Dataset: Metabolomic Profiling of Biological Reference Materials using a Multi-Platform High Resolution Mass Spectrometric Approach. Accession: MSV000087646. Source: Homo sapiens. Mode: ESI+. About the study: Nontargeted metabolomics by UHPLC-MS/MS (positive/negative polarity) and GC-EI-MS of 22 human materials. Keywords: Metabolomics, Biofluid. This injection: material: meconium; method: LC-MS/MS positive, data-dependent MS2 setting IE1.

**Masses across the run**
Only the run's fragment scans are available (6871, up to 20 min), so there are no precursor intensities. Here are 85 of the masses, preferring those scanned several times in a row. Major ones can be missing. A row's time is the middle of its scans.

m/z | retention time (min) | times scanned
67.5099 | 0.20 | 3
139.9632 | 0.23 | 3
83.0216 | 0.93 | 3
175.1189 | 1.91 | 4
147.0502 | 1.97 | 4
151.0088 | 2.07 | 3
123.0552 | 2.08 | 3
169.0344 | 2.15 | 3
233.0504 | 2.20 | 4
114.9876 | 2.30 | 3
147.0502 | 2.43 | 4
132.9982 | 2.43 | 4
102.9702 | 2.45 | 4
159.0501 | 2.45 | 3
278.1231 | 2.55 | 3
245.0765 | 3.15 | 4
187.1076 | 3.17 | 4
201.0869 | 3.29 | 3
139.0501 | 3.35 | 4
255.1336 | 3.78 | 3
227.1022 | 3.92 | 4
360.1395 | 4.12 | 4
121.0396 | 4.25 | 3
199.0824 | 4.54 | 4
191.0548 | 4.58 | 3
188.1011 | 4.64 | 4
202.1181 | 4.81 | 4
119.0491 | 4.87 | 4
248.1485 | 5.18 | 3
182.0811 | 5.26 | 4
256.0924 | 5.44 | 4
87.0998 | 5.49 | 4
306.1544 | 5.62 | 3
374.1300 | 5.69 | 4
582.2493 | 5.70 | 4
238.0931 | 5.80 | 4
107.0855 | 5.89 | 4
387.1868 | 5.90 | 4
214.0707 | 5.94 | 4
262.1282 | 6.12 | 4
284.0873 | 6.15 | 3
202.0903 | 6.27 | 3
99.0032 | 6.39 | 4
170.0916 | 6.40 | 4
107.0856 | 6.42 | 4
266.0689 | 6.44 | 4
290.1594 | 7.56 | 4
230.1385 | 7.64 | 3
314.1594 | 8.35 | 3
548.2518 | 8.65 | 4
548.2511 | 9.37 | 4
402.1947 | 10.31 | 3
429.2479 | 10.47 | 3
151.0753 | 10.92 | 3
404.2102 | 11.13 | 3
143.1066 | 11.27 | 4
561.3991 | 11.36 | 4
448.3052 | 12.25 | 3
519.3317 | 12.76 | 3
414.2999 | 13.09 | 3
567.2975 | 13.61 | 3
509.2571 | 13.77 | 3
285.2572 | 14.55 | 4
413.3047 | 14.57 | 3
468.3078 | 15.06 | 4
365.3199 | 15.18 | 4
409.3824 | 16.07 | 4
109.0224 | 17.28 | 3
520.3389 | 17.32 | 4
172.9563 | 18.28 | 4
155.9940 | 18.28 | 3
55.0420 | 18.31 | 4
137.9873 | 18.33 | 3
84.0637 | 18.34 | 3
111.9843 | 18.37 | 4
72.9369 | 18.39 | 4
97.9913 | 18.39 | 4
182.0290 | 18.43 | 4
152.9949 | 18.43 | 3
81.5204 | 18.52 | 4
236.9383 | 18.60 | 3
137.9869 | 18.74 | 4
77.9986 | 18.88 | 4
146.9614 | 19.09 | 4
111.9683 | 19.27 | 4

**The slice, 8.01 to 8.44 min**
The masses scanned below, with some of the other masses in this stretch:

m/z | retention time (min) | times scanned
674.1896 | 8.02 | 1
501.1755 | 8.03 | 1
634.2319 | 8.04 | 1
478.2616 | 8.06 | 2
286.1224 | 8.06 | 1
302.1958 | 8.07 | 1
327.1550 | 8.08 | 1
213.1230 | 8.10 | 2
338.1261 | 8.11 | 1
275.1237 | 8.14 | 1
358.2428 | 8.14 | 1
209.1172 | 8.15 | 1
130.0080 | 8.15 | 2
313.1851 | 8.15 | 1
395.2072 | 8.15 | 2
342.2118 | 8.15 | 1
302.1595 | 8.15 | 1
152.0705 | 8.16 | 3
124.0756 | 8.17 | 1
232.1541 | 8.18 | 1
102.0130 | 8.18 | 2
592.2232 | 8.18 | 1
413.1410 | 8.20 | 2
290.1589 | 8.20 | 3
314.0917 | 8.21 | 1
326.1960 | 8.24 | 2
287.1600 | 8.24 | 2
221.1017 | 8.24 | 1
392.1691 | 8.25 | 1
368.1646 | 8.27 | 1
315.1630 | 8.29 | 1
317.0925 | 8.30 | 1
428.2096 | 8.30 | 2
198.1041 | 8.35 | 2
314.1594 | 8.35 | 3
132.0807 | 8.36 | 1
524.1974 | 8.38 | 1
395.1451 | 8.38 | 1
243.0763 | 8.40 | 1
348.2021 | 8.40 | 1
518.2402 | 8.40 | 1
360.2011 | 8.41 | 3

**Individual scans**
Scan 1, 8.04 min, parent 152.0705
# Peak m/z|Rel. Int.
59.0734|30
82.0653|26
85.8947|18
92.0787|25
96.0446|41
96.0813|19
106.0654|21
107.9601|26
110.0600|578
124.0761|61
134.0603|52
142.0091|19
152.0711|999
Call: Composition C8H10NO2+; not identified further. Confidence 1.00.
Annotated peaks:
  m/z 82.0653 C5H8N+
  m/z 96.0446 C5H6NO+
  m/z 110.0600 C6H8NO+
  m/z 124.0761 C7H10NO+
  m/z 134.0603 C8H8NO+
  m/z 152.0711 precursor

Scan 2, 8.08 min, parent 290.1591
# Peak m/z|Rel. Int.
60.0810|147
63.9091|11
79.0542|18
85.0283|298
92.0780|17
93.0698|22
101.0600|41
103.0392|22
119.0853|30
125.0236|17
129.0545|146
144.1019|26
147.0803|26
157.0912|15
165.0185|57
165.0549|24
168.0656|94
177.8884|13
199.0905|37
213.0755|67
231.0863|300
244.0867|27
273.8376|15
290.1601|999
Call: acylcarnitine; CAR 6:1;O2; C13H23NO6; [M+H]+.
Annotated peaks:
  m/z 60.0810 C3H10N+
  m/z 79.0542 C6H7+
  m/z 85.0283 C4H5O2+
  m/z 93.0698 C7H9+
  m/z 101.0600 C5H9O2+
  m/z 103.0392 C4H7O3+
  m/z 119.0853 C9H11+
  m/z 125.0236 C6H5O3+
  m/z 129.0545 C6H9O3+
  m/z 144.1019 C7H14NO2+
  m/z 147.0803 C10H11O+
  m/z 213.0755 C10H13O5+
  m/z 231.0863 C10H15O6+
  m/z 290.1601 precursor

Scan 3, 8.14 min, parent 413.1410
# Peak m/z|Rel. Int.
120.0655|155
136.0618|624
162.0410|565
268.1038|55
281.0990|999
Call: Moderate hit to N6-Threonylcarbamoyladenosine, CC(O)C(NC(=O)Nc1ncnc2c1ncn2C1OC(CO)C(O)C1O)C(=O)O; C15H20N6O8 as [M+H]+. The formula is firmer than the structure.
Annotated peaks:
  m/z 120.0655 C4H10NO3+
  m/z 136.0618 C5H6N5+
  m/z 162.0410 C6H4N5O+
  m/z 268.1038 C10H14N5O4+
  m/z 281.0990 C10H13N6O4+

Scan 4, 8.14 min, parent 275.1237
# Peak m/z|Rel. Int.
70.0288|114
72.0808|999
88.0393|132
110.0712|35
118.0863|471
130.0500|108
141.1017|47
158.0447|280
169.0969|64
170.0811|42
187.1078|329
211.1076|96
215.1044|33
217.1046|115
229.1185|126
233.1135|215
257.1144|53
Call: C11H19N2O6+; most likely C11H18N2O6 as [M+H]+. No structure assigned. Confidence 0.97. Likely class: Carboxylic acids and derivatives.
Annotated peaks:
  m/z 70.0288 C3H4NO+
  m/z 72.0808 C4H10N+
  m/z 88.0393 C3H6NO2+
  m/z 118.0863 C5H12NO2+
  m/z 130.0500 C5H8NO3+
  m/z 141.1017 C7H13N2O+
  m/z 158.0447 C6H8NO4+
  m/z 169.0969 C8H13N2O2+
  m/z 170.0811 C8H12NO3+
  m/z 187.1078 C8H15N2O3+
  m/z 211.1076 C10H15N2O3+
  m/z 229.1185 C10H17N2O4+
  m/z 233.1135 C9H17N2O5+

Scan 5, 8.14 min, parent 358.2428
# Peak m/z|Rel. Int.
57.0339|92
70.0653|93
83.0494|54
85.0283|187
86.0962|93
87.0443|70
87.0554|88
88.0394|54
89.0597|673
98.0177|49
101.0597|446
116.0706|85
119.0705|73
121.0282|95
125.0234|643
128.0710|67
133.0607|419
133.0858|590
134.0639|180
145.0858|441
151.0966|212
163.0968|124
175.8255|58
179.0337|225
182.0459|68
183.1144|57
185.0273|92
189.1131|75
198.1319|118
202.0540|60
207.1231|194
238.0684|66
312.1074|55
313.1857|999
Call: C15H36NO8+; most likely C15H32O8 as [M+NH4]+. No structure assigned. A better scan would help confirm this. Confidence 0.74.
Annotated peaks:
  m/z 57.0339 C3H5O+
  m/z 83.0494 C5H7O+
  m/z 85.0283 C4H5O2+
  m/z 87.0443 C4H7O2+
  m/z 89.0597 C4H9O2+
  m/z 101.0597 C5H9O2+
  m/z 119.0705 C5H11O3+
  m/z 121.0282 C7H5O2+
  m/z 125.0234 C6H5O3+
  m/z 133.0858 C6H13O3+
  m/z 145.0858 C7H13O3+
  m/z 151.0966 C6H15O4+
  m/z 163.0968 C7H15O4+
  m/z 189.1131 C9H17O4+
  m/z 313.1857 C13H29O8+

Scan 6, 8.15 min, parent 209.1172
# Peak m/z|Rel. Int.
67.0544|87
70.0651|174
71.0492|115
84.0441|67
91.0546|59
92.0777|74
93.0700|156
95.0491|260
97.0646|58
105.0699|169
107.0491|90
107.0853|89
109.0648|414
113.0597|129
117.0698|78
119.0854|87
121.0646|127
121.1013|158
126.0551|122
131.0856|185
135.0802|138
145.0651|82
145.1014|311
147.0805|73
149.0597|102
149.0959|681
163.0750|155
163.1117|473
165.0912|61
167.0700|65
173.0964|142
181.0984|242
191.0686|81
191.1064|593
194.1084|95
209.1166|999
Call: The ion is best explained as C12H17O3+.
Annotated peaks:
  m/z 67.0544 C5H7+
  m/z 71.0492 C4H7O+
  m/z 91.0546 C7H7+
  m/z 93.0700 C7H9+
  m/z 95.0491 C6H7O+
  m/z 97.0646 C6H9O+
  m/z 105.0699 C8H9+
  m/z 107.0491 C7H7O+
  m/z 107.0853 C8H11+
  m/z 109.0648 C7H9O+
  m/z 113.0597 C6H9O2+
  m/z 117.0698 C9H9+
  m/z 119.0854 C9H11+
  m/z 121.0646 C8H9O+
  m/z 121.1013 C9H13+
  m/z 131.0856 C10H11+
  m/z 135.0802 C9H11O+
  m/z 145.0651 C10H9O+
  m/z 145.1014 C11H13+
  m/z 147.0805 C10H11O+
  m/z 149.0597 C9H9O2+
  m/z 149.0959 C10H13O+
  m/z 163.0750 C10H11O2+
  m/z 163.1117 C11H15O+
  m/z 165.0912 C10H13O2+
  m/z 167.0700 C9H11O3+
  m/z 173.0964 C12H13O+
  m/z 191.1064 C12H15O2+
  m/z 209.1166 precursor

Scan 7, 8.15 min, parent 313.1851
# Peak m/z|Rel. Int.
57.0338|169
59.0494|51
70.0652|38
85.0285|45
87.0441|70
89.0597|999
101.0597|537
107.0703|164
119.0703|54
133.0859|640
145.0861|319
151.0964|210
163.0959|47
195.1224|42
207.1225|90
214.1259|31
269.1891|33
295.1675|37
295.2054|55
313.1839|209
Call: C13H29O8+; most likely C13H28O8 as [M+H]+. No structure assigned. Confidence 0.97.
Annotated peaks:
  m/z 57.0338 C3H5O+
  m/z 59.0494 C3H7O+
  m/z 85.0285 C4H5O2+
  m/z 87.0441 C4H7O2+
  m/z 89.0597 C4H9O2+
  m/z 101.0597 C5H9O2+
  m/z 107.0703 C4H11O3+
  m/z 119.0703 C5H11O3+
  m/z 133.0859 C6H13O3+
  m/z 145.0861 C7H13O3+
  m/z 151.0964 C6H15O4+
  m/z 163.0959 C7H15O4+
  m/z 195.1224 C8H19O5+
  m/z 207.1225 C9H19O5+
  m/z 313.1839 precursor
Chance of each structure for C13H28O8 [M+H]+:
  0.13 OCCOCCOCCOCC(O)COCCOCCO (in silico)
  0.08 OCCOCCOCCOCC(CO)OCCOCCO
  0.04 OCCOCCOCC(COCCO)OCCOCCO
  0.03 pentaerythritol ethoxylate (3/4 EO/OH), OCCOCC(COCCO)(COCCO)COCCO
  0.72 not listed

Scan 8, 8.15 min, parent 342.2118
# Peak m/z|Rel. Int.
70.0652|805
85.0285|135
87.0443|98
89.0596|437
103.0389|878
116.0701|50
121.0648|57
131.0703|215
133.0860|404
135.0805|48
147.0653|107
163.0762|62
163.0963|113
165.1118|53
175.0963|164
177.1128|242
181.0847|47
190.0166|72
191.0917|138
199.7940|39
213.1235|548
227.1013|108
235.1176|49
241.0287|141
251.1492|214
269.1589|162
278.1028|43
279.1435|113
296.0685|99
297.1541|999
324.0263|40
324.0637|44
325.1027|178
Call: Tentative composition C14H32NO8+. Confidence 0.81.
Annotated peaks:
  m/z 85.0285 C4H5O2+
  m/z 87.0443 C4H7O2+
  m/z 89.0596 C4H9O2+
  m/z 103.0389 C4H7O3+
  m/z 121.0648 C8H9O+
  m/z 131.0703 C6H11O3+
  m/z 133.0860 C6H13O3+
  m/z 135.0805 C9H11O+
  m/z 147.0653 C6H11O4+
  m/z 163.0762 C10H11O2+
  m/z 163.0963 C7H15O4+
  m/z 165.1118 C7H17O4+
  m/z 175.0963 C8H15O4+
  m/z 177.1128 C8H17O4+
  m/z 251.1492 C11H23O6+
  m/z 269.1589 C11H25O7+
  m/z 279.1435 C12H23O7+
  m/z 297.1541 C12H25O8+

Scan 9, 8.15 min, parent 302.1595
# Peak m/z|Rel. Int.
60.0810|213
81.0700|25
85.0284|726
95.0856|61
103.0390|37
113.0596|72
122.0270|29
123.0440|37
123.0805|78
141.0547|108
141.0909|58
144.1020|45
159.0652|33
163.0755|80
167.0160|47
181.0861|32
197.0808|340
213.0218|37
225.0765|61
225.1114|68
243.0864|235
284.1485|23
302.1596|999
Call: Level 3: CAR 7:2;O2 | C14H23NO6 | [M+H]+.
Annotated peaks:
  m/z 60.0810 C3H10N+
  m/z 85.0284 C4H5O2+
  m/z 95.0856 C7H11+
  m/z 103.0390 C4H7O3+
  m/z 113.0596 C6H9O2+
  m/z 123.0440 C7H7O2+
  m/z 123.0805 C8H11O+
  m/z 141.0547 C7H9O3+
  m/z 141.0909 C8H13O2+
  m/z 144.1020 C7H14NO2+
  m/z 159.0652 C7H11O4+
  m/z 163.0755 C10H11O2+
  m/z 181.0861 C10H13O3+
  m/z 197.0808 C10H13O4+
  m/z 225.0765 C11H13O5+
  m/z 225.1114 C12H17O4+
  m/z 243.0864 C11H15O6+
  m/z 302.1596 precursor

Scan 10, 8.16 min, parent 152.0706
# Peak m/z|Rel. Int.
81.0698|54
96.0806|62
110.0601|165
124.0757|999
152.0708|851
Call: Composition C8H10NO2+; not identified further. Confidence 1.00.
Annotated peaks:
  m/z 81.0698 C6H9+
  m/z 96.0806 C6H10N+
  m/z 110.0601 C6H8NO+
  m/z 124.0757 C7H10NO+
  m/z 152.0708 precursor

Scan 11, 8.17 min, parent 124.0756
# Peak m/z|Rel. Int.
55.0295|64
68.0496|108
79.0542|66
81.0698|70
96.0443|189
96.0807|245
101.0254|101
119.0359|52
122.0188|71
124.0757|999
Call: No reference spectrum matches. Candidate ion formulas, none certain: C7H10NO+, score 0.39. Precursor loses CO to 96.0807, C2H4 to 96.0443, HNCO to 81.0698, CH3NO to 79.0542. Small ions: 96.0807 C6H10N+, 96.0443 C5H6NO+, 81.0698 C6H9+, 79.0542 C6H7+, 68.0496 C4H6N+, 55.0295 C2H3N2+.

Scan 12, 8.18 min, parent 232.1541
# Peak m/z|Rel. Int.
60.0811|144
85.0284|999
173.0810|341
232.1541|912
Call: Lipid CAR 4:0 (C11H22NO4, [M]+), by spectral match.
Annotated peaks:
  m/z 60.0811 C3H10N+
  m/z 85.0284 C4H5O2+
  m/z 173.0810 C8H13O4+
  m/z 232.1541 precursor

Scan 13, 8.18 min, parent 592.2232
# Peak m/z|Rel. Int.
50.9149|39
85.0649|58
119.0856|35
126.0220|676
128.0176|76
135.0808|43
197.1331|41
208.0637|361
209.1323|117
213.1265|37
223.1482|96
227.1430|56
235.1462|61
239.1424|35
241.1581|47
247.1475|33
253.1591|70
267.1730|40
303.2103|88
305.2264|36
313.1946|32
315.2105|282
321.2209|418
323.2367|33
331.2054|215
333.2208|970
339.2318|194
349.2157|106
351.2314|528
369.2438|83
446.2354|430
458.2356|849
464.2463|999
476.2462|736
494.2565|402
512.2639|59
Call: Composition C26H42NO10S2+; not identified further. Confidence 0.95. Likely class: Steroids and steroid derivatives.
Annotated peaks:
  m/z 85.0649 C5H9O+
  m/z 126.0220 C2H8NO3S+
  m/z 135.0808 C9H11O+
  m/z 197.1331 C15H17+
  m/z 208.0637 C7H14NO4S+
  m/z 209.1323 C16H17+
  m/z 223.1482 C17H19+
  m/z 227.1430 C16H19O+
  m/z 241.1581 C17H21O+
  m/z 253.1591 C18H21O+
  m/z 303.2103 C23H27+
  m/z 315.2105 C24H27+
  m/z 321.2209 C23H29O+
  m/z 331.2054 C24H27O+
  m/z 333.2208 C24H29O+
  m/z 339.2318 C23H31O2+
  m/z 349.2157 C24H29O2+
  m/z 351.2314 C24H31O2+
  m/z 446.2354 C25H36NO4S+
  m/z 464.2463 C25H38NO5S+
  m/z 494.2565 C26H40NO6S+

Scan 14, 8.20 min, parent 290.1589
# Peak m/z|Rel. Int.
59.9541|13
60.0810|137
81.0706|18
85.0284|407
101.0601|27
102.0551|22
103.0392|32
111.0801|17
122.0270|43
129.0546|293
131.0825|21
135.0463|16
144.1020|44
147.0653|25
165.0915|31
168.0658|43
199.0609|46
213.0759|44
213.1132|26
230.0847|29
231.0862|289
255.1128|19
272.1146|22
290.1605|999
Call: acylcarnitine; CAR 6:1;O2; C13H23NO6; [M+H]+. Only the carbons, unsaturation and extra oxygens of the chain are known.
Annotated peaks:
  m/z 60.0810 C3H10N+
  m/z 81.0706 C6H9+
  m/z 85.0284 C4H5O2+
  m/z 101.0601 C5H9O2+
  m/z 102.0551 C4H8NO2+
  m/z 103.0392 C4H7O3+
  m/z 111.0801 C7H11O+
  m/z 129.0546 C6H9O3+
  m/z 144.1020 C7H14NO2+
  m/z 147.0653 C6H11O4+
  m/z 165.0915 C10H13O2+
  m/z 213.0759 C10H13O5+
  m/z 231.0862 C10H15O6+
  m/z 290.1605 precursor

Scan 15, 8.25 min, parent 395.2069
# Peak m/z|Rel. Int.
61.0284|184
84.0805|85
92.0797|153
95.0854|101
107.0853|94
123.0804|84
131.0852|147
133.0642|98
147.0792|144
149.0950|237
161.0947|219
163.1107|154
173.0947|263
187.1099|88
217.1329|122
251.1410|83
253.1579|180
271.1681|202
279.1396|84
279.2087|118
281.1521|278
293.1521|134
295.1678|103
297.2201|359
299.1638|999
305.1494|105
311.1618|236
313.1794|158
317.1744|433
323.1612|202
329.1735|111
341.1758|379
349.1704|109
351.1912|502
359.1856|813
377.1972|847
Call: C21H31O7+; most likely C21H30O7 as [M+H]+. No structure assigned. Confidence 0.93.
Annotated peaks:
  m/z 61.0284 C2H5O2+
  m/z 95.0854 C7H11+
  m/z 107.0853 C8H11+
  m/z 123.0804 C8H11O+
  m/z 131.0852 C10H11+
  m/z 133.0642 C9H9O+
  m/z 253.1579 C18H21O+
  m/z 299.1638 C19H23O3+
  m/z 313.1794 C20H25O3+
  m/z 317.1744 C19H25O4+
  m/z 329.1735 C20H25O4+
  m/z 341.1758 C21H25O4+
  m/z 359.1856 C21H27O5+
  m/z 377.1972 C21H29O6+

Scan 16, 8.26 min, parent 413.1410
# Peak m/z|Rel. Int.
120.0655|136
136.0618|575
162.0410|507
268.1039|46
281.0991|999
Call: C15H20N6O8, seen as [M+H]+. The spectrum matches N6-Threonylcarbamoyladenosine, C(=O)(Nc1ncnc2c1ncn2C1OC(CO)C(O)C1O)NC(C(=O)O)C(C)O (MSI level 2).
Annotated peaks:
  m/z 120.0655 C4H10NO3+ (*NC(C(=O)O)C(C)O)
  m/z 136.0618 C5H6N5+ protonated adenine
  m/z 162.0410 C6H4N5O+
  m/z 268.1039 C10H14N5O4+ (*Nc1ncnc2c1ncn2C1OC(CO)C(O)C1O)
  m/z 281.0991 C10H13N6O4+ (*n1cnc2c(NC(=O)NC(C(=O)O)C(C)O)ncnc21)

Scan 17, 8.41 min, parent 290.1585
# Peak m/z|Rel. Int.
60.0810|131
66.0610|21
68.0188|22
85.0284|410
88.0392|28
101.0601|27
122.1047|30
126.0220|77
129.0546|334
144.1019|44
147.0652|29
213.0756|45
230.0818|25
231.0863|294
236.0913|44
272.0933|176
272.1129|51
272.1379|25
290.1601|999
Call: CAR 6:1;O2, C13H23NO6, [M+H]+; acylcarnitine by its class-specific fragments.
Annotated peaks:
  m/z 60.0810 C3H10N+
  m/z 85.0284 C4H5O2+
  m/z 88.0392 C3H6NO2+
  m/z 101.0601 C5H9O2+
  m/z 129.0546 C6H9O3+
  m/z 144.1019 C7H14NO2+
  m/z 147.0652 C6H11O4+
  m/z 213.0756 C10H13O5+
  m/z 231.0863 C10H15O6+
  m/z 290.1601 precursor

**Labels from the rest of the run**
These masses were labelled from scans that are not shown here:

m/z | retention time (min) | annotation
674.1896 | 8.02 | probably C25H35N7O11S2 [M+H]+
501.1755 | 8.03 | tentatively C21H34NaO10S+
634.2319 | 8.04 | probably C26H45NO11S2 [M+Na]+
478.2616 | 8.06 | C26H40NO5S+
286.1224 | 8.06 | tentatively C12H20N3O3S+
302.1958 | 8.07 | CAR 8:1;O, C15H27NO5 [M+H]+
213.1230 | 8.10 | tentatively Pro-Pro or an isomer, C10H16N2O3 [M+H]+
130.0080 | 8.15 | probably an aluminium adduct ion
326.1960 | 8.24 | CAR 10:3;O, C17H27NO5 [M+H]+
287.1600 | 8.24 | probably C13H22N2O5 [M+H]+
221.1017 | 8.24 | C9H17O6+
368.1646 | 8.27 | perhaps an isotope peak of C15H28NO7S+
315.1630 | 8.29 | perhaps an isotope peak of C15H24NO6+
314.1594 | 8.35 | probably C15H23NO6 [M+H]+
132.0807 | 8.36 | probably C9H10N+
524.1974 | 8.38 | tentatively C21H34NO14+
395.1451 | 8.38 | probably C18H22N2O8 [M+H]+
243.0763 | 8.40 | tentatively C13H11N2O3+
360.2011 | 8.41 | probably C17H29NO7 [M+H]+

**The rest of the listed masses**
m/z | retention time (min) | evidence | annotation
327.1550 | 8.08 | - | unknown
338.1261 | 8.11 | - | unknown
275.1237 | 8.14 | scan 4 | probably C11H18N2O6 [M+H]+
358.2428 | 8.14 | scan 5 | probably C15H32O8 [M+NH4]+
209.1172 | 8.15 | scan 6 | C12H17O3+
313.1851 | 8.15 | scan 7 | probably C13H28O8 [M+H]+
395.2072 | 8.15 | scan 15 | probably C21H30O7 [M+H]+
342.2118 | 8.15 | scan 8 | tentatively C14H32NO8+
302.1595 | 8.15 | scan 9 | CAR 7:2;O2, C14H23NO6 [M+H]+
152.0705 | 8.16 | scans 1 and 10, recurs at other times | C8H10NO2+ (perhaps background, or a peak's tail)
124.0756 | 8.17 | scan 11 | unknown
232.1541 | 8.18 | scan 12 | putatively CAR 4:0, C11H22NO4 [M]+
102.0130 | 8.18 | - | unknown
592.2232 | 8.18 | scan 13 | C26H42NO10S2+
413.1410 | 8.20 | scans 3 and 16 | putatively N6-Threonylcarbamoyladenosine, C15H20N6O8 [M+H]+
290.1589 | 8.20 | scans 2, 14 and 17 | CAR 6:1;O2, C13H23NO6 [M+H]+
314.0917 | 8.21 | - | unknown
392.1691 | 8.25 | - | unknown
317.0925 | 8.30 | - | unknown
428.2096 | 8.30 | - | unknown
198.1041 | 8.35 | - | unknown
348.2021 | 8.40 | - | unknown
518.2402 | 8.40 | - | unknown